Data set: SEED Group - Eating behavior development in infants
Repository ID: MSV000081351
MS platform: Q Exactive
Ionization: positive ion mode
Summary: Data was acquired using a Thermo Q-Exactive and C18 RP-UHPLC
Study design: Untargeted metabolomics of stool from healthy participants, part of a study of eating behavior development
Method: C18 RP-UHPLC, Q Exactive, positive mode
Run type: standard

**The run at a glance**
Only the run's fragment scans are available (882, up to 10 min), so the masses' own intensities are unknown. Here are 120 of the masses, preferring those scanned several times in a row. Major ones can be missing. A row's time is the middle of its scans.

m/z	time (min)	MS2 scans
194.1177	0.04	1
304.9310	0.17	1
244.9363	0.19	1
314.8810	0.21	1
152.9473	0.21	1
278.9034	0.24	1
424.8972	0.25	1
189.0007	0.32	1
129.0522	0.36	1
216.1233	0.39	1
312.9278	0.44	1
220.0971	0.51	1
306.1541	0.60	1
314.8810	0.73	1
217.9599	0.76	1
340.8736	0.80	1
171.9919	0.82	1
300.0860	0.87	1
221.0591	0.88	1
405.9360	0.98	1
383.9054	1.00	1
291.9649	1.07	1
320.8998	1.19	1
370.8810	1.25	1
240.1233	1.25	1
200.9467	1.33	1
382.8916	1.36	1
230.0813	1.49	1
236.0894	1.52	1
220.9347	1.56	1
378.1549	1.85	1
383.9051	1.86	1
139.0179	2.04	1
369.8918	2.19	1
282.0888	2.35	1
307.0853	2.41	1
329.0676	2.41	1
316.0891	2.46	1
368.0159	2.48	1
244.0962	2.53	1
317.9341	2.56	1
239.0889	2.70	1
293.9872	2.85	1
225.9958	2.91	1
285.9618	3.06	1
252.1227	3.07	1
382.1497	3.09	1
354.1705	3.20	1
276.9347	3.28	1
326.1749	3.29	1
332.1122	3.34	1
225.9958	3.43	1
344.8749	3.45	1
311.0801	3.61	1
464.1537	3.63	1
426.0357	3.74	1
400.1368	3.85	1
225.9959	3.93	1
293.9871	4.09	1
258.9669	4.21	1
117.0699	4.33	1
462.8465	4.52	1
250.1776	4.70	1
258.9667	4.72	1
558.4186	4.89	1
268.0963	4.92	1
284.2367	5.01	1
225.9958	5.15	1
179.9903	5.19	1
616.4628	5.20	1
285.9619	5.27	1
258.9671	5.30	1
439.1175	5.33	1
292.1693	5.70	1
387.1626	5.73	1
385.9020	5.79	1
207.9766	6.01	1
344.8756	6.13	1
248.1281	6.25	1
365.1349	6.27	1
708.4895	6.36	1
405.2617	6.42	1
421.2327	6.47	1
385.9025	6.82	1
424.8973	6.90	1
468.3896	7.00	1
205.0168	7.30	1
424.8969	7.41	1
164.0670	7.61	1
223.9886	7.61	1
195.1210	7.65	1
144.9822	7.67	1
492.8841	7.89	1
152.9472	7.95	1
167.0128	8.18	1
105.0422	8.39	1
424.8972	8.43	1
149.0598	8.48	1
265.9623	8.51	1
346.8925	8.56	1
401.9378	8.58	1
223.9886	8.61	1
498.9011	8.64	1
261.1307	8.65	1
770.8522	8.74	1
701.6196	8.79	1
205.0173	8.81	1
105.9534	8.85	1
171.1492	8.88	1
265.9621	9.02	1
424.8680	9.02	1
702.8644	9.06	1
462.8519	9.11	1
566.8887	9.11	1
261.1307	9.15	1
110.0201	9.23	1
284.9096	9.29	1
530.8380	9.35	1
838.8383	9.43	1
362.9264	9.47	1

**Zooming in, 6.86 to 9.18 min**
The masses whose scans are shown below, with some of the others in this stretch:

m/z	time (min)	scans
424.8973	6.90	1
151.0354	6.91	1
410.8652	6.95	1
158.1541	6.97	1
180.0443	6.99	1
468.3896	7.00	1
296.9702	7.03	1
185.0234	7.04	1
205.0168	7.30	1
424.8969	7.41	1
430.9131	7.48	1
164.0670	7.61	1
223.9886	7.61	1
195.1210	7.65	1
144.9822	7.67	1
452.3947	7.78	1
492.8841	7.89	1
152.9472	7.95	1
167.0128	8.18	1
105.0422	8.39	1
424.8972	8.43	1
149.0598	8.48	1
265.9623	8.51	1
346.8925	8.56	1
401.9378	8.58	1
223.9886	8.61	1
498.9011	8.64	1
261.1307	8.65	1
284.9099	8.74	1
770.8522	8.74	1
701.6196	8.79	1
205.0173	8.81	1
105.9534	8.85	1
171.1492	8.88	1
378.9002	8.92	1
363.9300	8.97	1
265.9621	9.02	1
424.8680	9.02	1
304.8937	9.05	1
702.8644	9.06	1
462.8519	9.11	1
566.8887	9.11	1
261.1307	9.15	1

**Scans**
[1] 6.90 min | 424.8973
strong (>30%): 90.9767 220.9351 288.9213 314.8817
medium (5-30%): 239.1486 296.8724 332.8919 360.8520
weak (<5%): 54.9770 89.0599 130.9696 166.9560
Reads as inorganic or metal-containing ion. This scan alone may not settle the call.

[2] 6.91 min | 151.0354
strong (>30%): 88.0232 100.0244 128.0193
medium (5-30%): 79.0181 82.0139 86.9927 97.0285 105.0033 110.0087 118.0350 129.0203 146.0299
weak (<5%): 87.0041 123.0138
Likely magnesium adduct ion: MgC5H7N2O2+. This scan alone may not settle the call.

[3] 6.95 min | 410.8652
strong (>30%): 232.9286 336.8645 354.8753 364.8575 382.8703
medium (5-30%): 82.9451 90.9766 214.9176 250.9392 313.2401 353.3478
Reads as inorganic or metal-containing ion.

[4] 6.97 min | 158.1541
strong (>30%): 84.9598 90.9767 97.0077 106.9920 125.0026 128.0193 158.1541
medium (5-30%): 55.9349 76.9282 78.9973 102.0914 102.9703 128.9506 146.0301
Best ion formula, uncertain: C9H20NO+. This spectrum alone may not be enough to confirm it. Some main peaks are unassigned, so the spectrum may be mixed.

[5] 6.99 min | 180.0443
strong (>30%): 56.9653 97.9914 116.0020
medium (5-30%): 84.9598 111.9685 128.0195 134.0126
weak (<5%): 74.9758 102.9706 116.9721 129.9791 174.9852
Likely calcium adduct ion: CaC6H10N3O+.

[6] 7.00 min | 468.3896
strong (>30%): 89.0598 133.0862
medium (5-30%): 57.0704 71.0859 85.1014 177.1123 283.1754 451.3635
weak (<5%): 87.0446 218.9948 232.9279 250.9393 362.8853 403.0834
[M+NH4]+ of C24H50O7; a weak lead is Hexaethylene glycol monododecyl ether, CCCCCCCCCCCCOCCOCCOCCOCCOCCOCCO or something close to it.
Peak assignments: 57.0704 C4H9+; 71.0859 C5H11+; 85.1014 C6H13+; 283.1754 C12H27O7+ (C12H27N lost); 451.3635 C24H51O7+ (NH3 lost)

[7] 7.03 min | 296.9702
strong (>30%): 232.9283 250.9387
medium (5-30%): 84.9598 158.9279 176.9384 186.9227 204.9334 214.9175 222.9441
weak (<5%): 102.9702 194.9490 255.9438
Reads as inorganic or metal-containing ion.

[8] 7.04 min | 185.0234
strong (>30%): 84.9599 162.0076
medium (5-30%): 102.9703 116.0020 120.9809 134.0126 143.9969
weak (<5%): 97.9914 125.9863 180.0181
Likely calcium adduct ion: CaC5H9N2O3+.

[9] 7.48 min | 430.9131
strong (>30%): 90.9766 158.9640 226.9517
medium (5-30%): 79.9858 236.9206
Reads as salt cluster ion.

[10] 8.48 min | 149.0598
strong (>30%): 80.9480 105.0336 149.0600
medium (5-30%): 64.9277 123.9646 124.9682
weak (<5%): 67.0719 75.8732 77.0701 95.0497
Best ion formula, uncertain: C9H9O2+.

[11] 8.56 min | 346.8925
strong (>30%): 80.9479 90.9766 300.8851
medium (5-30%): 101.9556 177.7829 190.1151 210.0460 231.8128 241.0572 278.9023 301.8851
Reads as inorganic or metal-containing ion.

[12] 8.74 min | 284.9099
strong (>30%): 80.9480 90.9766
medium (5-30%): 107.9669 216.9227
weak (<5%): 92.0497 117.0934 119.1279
Reads as inorganic or metal-containing ion.

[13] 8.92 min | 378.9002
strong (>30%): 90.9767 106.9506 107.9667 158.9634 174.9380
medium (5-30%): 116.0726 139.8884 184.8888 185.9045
Reads as inorganic or metal-containing ion.

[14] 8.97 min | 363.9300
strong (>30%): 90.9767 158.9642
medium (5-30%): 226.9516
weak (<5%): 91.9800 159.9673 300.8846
Reads as inorganic or metal-containing ion.

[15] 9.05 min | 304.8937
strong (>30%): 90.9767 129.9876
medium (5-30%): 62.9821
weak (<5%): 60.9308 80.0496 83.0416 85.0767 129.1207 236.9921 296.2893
Reads as inorganic or metal-containing ion.

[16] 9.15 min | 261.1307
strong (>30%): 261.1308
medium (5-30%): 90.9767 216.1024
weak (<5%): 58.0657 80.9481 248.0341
Ion formula C10H22NaO6+; adduct and structure open. This ion alone may not settle the call.

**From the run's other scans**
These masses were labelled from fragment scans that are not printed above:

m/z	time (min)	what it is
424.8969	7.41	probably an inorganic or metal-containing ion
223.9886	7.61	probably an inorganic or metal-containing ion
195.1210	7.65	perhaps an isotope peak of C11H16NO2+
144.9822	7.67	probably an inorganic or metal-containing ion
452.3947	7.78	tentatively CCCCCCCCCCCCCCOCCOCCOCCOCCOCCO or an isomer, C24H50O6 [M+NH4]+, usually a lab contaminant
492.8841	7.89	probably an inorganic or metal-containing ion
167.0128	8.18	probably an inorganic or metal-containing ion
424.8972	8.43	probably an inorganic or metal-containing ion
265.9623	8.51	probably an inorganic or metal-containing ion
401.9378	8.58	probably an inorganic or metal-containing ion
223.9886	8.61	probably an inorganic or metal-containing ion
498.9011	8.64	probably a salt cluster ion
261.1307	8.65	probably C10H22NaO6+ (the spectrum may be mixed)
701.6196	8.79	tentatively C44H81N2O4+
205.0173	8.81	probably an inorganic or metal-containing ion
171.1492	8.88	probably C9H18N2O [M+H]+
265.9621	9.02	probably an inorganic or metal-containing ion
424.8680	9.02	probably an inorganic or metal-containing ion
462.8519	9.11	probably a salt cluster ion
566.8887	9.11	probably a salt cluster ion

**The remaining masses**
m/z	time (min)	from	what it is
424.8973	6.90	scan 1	probably an inorganic or metal-containing ion
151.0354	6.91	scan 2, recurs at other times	probably a magnesium adduct ion (perhaps background, or a peak's tail)
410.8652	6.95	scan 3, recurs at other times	probably an inorganic or metal-containing ion (perhaps background, or a peak's tail)
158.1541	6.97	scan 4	tentatively C9H20NO+ (the spectrum may be mixed)
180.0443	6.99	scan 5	probably a calcium adduct ion
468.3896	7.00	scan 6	tentatively Hexaethylene glycol monododecyl ether or an isomer, C24H50O7 [M+NH4]+, usually a lab contaminant
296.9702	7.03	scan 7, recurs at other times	probably an inorganic or metal-containing ion (perhaps background, or a peak's tail)
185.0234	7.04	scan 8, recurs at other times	probably a calcium adduct ion (perhaps background, or a peak's tail)
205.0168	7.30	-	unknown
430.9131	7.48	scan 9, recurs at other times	probably a salt cluster ion (perhaps background, or a peak's tail)
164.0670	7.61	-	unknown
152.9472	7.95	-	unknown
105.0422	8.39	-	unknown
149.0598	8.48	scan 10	tentatively C9H9O2+
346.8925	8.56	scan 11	probably an inorganic or metal-containing ion
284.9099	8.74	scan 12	probably an inorganic or metal-containing ion
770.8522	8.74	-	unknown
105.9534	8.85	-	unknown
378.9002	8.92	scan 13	probably an inorganic or metal-containing ion
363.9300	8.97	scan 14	probably an inorganic or metal-containing ion
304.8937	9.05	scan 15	probably an inorganic or metal-containing ion
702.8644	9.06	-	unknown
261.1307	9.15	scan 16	probably C10H22NaO6+